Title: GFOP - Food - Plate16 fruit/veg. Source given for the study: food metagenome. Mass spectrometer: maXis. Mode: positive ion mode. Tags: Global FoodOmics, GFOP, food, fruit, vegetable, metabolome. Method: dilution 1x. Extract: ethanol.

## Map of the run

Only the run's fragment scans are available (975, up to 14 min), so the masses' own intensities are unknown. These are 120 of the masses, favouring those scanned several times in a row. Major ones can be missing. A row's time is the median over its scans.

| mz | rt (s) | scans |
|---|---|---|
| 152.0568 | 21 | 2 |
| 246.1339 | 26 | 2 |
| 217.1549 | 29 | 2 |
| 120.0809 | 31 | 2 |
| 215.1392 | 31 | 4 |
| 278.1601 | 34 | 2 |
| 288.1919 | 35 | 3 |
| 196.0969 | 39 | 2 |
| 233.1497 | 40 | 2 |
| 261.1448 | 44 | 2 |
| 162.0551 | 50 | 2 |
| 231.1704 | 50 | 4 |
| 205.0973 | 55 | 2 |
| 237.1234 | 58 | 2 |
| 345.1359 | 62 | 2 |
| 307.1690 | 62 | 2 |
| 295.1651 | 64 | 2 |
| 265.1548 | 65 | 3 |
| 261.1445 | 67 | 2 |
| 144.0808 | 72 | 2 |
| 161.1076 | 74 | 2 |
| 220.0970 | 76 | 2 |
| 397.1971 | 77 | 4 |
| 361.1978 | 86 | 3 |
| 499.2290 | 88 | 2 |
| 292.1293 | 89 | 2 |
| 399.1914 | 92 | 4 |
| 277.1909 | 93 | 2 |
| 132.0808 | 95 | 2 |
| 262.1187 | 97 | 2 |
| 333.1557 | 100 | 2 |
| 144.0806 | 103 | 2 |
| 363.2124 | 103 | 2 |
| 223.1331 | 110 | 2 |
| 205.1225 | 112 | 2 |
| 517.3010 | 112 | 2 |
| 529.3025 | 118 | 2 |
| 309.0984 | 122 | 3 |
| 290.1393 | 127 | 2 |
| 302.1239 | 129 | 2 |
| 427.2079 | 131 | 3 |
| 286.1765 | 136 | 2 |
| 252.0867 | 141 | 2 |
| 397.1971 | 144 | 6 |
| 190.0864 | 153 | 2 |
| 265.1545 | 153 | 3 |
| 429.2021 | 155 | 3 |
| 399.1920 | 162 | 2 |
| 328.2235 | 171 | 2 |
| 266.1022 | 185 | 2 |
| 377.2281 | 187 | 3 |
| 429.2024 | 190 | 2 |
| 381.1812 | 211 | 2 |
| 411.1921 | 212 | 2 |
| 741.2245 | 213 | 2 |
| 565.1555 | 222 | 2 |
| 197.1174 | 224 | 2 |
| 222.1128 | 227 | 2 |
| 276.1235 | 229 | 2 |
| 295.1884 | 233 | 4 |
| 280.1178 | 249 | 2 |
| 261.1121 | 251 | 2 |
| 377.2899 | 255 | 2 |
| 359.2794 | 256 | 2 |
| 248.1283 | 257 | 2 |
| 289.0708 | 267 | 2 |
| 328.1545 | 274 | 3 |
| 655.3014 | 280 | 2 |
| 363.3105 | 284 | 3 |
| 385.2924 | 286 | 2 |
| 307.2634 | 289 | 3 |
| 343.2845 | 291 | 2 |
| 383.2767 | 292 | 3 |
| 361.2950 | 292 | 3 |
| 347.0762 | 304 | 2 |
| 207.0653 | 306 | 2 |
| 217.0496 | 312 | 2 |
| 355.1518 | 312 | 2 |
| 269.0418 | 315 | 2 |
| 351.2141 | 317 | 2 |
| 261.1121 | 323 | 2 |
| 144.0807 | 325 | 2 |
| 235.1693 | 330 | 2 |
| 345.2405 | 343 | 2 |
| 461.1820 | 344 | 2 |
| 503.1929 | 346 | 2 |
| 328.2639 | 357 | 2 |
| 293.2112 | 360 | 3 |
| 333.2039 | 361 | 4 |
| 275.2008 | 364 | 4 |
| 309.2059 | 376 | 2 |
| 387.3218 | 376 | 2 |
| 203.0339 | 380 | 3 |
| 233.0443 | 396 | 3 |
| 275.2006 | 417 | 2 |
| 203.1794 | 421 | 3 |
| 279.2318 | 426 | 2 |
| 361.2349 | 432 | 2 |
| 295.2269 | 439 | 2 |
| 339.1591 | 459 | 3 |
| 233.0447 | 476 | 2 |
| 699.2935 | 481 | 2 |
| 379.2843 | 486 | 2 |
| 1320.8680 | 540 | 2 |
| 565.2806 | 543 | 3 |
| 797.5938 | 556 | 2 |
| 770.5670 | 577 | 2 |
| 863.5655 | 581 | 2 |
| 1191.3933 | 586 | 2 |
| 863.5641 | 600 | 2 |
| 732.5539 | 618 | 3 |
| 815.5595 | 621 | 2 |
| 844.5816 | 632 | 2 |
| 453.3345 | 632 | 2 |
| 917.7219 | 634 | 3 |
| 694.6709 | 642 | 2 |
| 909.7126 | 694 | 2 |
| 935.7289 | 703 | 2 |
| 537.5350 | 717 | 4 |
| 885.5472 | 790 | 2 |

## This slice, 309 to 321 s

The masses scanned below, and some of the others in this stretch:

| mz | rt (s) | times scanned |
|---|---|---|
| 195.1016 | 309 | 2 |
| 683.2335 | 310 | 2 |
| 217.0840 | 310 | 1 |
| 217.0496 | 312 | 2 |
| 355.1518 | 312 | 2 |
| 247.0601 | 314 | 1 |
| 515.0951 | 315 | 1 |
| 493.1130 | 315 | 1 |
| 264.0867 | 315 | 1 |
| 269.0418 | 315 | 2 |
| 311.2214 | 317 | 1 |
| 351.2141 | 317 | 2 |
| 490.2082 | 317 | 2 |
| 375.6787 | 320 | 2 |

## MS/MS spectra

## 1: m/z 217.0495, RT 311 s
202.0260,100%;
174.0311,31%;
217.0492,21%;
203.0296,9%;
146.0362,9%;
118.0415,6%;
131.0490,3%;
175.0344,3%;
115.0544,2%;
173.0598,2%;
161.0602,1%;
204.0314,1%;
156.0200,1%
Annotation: Level 2: Bergapten | C12H8O4 | [M+H]+ | O=c1ccc2c(OC)c3ccoc3cc2o1 The spectrum does not separate it from Isobergaptene (COc1cc2occc2c2oc(=O)ccc12). Belongs to Phenylpropanoids and polyketides > Coumarins and derivatives.
Peak formulas, by exact mass:
  115.0544 = C9H7+ (loss of C3H2O4)
  131.0490 = C9H7O+ (loss of C3H2O3)
  161.0602 = C10H9O2+ (loss of C2O2)
  173.0598 = C11H9O2+ (loss of CO2)
  174.0311 = C10H6O3+•
  202.0260 = C11H6O4+•
  217.0492 = C12H9O4+ precursor

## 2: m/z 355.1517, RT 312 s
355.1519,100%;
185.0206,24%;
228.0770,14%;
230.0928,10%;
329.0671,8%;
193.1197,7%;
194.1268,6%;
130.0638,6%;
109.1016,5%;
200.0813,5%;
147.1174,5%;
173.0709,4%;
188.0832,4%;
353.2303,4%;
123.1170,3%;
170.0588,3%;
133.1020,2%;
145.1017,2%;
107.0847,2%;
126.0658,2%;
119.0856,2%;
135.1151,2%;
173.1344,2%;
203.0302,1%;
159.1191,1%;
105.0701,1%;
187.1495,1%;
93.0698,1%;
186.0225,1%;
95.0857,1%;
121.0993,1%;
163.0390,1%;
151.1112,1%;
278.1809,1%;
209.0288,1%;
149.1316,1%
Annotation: C19H24NaO5+; most likely C19H24O5 as [M+Na]+. No structure assigned. Confidence 0.93.
Chance of each structure for C19H24O5 [M+Na]+:
  Marmin, CC(=CCOc1ccc2ccc(=O)oc2c1)CCC(O)C(C)(C)O 0.50
  something else 0.50
Peak formulas, by exact mass:
  93.0698 = C7H9+
  95.0857 = C7H11+
  105.0701 = C8H9+
  107.0847 = C8H11+
  109.1016 = C8H13+
  119.0856 = C9H11+
  123.1170 = C9H15+
  133.1020 = C10H13+
  145.1017 = C11H13+
  147.1174 = C11H15+
  149.1316 = C11H17+
  151.1112 = C10H15O+
  163.0390 = C9H7O3+ (loss of C10H17NaO2)
  185.0206 = C9H6NaO3+ (loss of C10H18O2)
  188.0832 = C12H12O2+•
  193.1197 = C10H18NaO2+ (loss of C9H6O3)
  200.0813 = C11H13NaO2+•
  355.1519 = C19H24NaO5+ precursor

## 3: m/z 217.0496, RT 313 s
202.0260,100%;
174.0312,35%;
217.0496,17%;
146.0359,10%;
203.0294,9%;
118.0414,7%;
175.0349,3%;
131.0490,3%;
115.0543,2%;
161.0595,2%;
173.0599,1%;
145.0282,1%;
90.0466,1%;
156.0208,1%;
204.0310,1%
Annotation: [M+H]+ of C12H8O4; probably Bergapten, COc1c2ccoc2cc2oc(=O)ccc12 or a near isomer. Confidence 0.75.
Chance of each structure for C12H8O4 [M+H]+:
  Bergapten, COc1c2ccoc2cc2oc(=O)ccc12 0.46
  methoxsalen, COc1c2occc2cc2ccc(=O)oc12 0.06
  4-methoxyfuro[2,3-f]chromen-7-one, COc1cc2oc(=O)ccc2c2occc12 0.06
  something else 0.42
Peak formulas, by exact mass:
  174.0312 = C10H6O3+•
  202.0260 = C11H6O4+•
  217.0496 = C12H9O4+ precursor

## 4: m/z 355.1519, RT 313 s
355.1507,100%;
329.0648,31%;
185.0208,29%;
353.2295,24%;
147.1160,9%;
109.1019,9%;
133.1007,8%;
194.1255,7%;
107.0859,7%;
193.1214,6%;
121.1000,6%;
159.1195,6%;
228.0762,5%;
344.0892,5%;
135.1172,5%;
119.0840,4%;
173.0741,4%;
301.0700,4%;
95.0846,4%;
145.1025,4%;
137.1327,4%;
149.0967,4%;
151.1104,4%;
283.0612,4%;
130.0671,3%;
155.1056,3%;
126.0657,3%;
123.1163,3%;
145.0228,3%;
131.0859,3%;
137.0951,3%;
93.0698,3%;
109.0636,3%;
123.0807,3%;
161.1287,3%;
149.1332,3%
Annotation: Ion formula probably C19H24NaO5+.

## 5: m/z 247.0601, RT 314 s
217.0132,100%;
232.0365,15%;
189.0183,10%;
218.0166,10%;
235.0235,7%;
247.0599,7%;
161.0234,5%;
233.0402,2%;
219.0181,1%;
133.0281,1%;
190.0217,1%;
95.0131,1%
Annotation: Isopimpinellin, C13H10O5, [M+H]+, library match (level 2). SMILES c1(OC)c2ccoc2c(OC)c2oc(=O)ccc12. (Coumarins and derivatives).
Peak formulas, by exact mass:
  95.0131 = C5H3O2+ (loss of C8H8O3)
  133.0281 = C8H5O2+ (loss of C5H6O3)
  161.0234 = C9H5O3+ (loss of C4H6O2)
  232.0365 = C12H8O5+•
  247.0599 = C13H11O5+ precursor

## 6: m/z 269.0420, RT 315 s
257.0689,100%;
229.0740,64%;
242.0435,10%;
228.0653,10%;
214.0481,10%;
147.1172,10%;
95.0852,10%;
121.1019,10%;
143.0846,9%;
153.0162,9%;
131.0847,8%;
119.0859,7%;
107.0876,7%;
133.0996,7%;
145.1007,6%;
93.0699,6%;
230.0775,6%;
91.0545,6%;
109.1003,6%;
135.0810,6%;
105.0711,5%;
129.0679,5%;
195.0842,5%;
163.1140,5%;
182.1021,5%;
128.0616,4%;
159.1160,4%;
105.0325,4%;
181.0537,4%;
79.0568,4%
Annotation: Elutes with scan 5, and together they fit one molecule, C13H10O5, as [M+H]+ there and [M+Na]+ here. That would make the ion C13H10NaO5+.

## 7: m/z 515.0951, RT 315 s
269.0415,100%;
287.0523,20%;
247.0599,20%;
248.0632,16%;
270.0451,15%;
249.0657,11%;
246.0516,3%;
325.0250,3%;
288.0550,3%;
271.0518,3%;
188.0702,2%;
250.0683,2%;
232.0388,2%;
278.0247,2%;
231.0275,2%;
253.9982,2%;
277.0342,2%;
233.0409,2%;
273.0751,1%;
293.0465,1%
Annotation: Appears at about the same time as scan 5, and the two masses fit one molecule, C13H10O5, as [M+H]+ there and [2M+Na]+ here. So this ion is probably C26H20NaO10+.
Peak formulas, by exact mass:
  247.0599 = C13H11O5+
  269.0415 = C13H10NaO5+
  287.0523 = C13H12NaO6+

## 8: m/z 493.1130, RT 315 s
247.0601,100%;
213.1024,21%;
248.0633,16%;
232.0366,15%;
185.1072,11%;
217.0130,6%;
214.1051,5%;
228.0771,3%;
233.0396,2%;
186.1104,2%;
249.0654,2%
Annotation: Appears at about the same time as scan 5, and the two masses fit one molecule, C13H10O5, as [M+H]+ there and [2M+H]+ here. That would make the ion C26H21O10+.
Peak formulas, by exact mass:
  232.0366 = C12H8O5+•
  247.0601 = C13H11O5+

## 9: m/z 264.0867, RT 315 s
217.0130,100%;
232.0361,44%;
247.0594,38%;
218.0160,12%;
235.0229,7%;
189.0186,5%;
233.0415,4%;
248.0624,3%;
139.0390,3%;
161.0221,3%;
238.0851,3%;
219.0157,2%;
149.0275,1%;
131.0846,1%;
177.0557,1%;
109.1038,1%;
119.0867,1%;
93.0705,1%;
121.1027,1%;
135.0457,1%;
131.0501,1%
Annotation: Comes out with scan 5, and together they fit one molecule, C13H10O5, as [M+H]+ there and [M+NH4]+ here. [M+NH4]+, C13H10O5, c12occc1c(OC)c1ccc(=O)oc1c2OC, Isopimpinellin [level 2] No standard was run, so an isomer is possible. Belongs to Phenylpropanoids and polyketides > Coumarins and derivatives.
Peak formulas, by exact mass:
  232.0361 = C12H8O5+•
  247.0594 = C13H11O5+ (loss of NH3)

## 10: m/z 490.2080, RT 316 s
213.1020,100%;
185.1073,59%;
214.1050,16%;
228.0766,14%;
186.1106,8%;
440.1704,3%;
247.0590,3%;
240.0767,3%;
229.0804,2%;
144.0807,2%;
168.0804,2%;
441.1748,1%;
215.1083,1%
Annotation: C26H28N5O5+; most likely C26H27N5O5 as [M+H]+. No structure assigned. Confidence 0.97.
Chance of each structure for C26H27N5O5 [M+H]+:
  COC1(C)N=C(O)C(CC2(O)c3ccccc3N3C(=O)C(C)(C)NC32)n2c1nc1ccccc1c2=O (in silico) 0.22
  something else 0.78
Peak formulas, by exact mass:
  185.1073 = C12H13N2+
  213.1020 = C13H13N2O+
  228.0766 = C12H10N3O2+

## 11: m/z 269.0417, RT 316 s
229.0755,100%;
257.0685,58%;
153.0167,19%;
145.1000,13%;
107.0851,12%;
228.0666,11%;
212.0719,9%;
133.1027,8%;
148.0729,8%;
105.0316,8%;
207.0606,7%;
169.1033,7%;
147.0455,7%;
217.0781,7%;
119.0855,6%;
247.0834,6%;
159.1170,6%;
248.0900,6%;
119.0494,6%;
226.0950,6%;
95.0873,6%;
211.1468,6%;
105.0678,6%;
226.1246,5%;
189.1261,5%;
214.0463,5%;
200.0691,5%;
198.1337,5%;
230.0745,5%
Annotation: Appears at about the same time as scan 5, and together they fit one molecule, C13H10O5, as [M+H]+ there and [M+Na]+ here. That would make the ion C13H10NaO5+.

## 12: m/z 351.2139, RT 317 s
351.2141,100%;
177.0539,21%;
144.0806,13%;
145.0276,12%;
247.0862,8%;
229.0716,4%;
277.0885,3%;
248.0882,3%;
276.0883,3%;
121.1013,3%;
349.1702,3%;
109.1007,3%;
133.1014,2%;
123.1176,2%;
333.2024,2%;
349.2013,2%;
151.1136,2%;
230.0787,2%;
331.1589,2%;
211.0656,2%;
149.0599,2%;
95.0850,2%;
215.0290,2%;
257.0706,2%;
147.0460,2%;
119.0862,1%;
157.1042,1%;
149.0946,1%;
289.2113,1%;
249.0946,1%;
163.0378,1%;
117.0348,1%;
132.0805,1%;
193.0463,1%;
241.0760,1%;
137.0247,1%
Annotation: Mass differences fit H2O to 333.2024. Fragments with one fitting formula: 144.0806 C10H10N+, 133.1014 C10H13+, 132.0805 C9H10N+, 121.1013 C9H13+, 109.1007 C8H13+.

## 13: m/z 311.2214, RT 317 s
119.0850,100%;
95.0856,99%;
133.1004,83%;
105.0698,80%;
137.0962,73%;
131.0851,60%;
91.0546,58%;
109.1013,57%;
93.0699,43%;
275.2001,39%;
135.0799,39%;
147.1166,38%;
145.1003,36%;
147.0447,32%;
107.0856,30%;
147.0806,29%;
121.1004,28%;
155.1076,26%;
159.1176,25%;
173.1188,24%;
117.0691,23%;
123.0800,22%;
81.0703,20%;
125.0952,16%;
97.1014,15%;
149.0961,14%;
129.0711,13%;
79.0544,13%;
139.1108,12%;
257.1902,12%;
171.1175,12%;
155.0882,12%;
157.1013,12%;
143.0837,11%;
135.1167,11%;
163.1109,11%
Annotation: C18H31O4+; most likely C18H30O4 as [M+H]+. No structure assigned. Confidence 0.72.
Peak formulas, by exact mass:
  79.0544 = C6H7+
  81.0703 = C6H9+
  91.0546 = C7H7+
  93.0699 = C7H9+
  95.0856 = C7H11+
  97.1014 = C7H13+
  105.0698 = C8H9+
  107.0856 = C8H11+
  109.1013 = C8H13+
  117.0691 = C9H9+
  119.0850 = C9H11+ (loss of C9H20O4)
  121.1004 = C9H13+ (loss of C9H18O4)
  123.0800 = C8H11O+ (loss of C10H20O3)
  125.0952 = C8H13O+ (loss of C10H18O3)
  131.0851 = C10H11+
  133.1004 = C10H13+ (loss of C8H18O4)
  135.0799 = C9H11O+ (loss of C9H20O3)
  135.1167 = C10H15+ (loss of C8H16O4)
  137.0962 = C9H13O+ (loss of C9H18O3)
  139.1108 = C9H15O+ (loss of C9H16O3)
  145.1003 = C11H13+
  147.0447 = C9H7O2+
  147.0806 = C10H11O+
  147.1166 = C11H15+ (loss of C7H16O4)
  149.0961 = C10H13O+ (loss of C8H18O3)
  155.1076 = C9H15O2+ (loss of C9H16O2)
  157.1013 = C12H13+
  159.1176 = C12H15+
  163.1109 = C11H15O+ (loss of C7H16O3)
  171.1175 = C13H15+
  257.1902 = C18H25O+ (loss of 3 H2O)
  275.2001 = C18H27O2+ (loss of 2 H2O)

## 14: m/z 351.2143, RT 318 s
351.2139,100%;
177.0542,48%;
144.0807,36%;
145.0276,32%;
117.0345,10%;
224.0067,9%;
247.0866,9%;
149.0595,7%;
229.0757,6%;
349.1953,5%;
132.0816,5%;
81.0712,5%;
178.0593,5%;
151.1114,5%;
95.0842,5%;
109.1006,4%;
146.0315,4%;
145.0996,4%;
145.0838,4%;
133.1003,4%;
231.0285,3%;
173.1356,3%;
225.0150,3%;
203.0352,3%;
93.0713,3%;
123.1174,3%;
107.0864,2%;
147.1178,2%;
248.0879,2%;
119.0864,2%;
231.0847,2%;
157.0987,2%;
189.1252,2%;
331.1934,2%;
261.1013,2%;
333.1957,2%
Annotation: Ion formula probably C18H32NaO5+. This spectrum alone may not be enough to confirm it.

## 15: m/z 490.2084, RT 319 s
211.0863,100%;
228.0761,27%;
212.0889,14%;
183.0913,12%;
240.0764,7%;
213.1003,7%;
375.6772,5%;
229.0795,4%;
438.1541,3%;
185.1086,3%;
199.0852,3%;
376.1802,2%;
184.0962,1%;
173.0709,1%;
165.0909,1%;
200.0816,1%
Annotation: Ion formula probably C26H28N5O5+. Confidence 0.56.
Peak formulas, by exact mass:
  183.0913 = C12H11N2+
  211.0863 = C13H11N2O+
  228.0761 = C12H10N3O2+
  240.0764 = C13H10N3O2+

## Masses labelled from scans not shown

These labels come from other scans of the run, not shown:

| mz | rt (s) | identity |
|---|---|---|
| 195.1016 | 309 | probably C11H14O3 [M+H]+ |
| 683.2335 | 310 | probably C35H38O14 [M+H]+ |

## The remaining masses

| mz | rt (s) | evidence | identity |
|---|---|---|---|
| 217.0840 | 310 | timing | probably [M+Na]+ of the molecule that gives 195.1016 (C11H14O3) |
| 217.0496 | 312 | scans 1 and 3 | putatively Bergapten or an isomer, C12H8O4 [M+H]+ |
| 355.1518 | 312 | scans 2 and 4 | probably C19H24O5 [M+Na]+ |
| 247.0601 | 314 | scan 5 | putatively Isopimpinellin, C13H10O5 [M+H]+ |
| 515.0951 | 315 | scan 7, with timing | probably [2M+Na]+ of the molecule that gives 247.0601 (putatively Isopimpinellin) |
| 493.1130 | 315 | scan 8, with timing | probably [2M+H]+ of the molecule that gives 247.0601 (putatively Isopimpinellin) |
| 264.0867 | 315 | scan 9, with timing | probably [M+NH4]+ of the molecule that gives 247.0601 (putatively Isopimpinellin) |
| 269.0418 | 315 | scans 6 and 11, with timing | probably [M+Na]+ of the molecule that gives 247.0601 (putatively Isopimpinellin) |
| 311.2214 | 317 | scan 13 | probably C18H30O4 [M+H]+ |
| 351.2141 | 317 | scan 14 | tentatively C18H32NaO5+ |
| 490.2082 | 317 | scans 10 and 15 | probably C26H27N5O5 [M+H]+ |
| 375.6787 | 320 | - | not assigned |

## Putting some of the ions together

- At 309 s, 2 masses probably come from one molecule, C11H14O3: 195.1016 [M+H]+ and 217.0840 [M+Na]+.
- At 314 s, 5 masses probably come from one molecule, putatively Isopimpinellin (C13H10O5): 247.0601 [M+H]+, 269.0418 [M+Na]+, 264.0867 [M+NH4]+, 493.1130 [2M+H]+ and 515.0951 [2M+Na]+.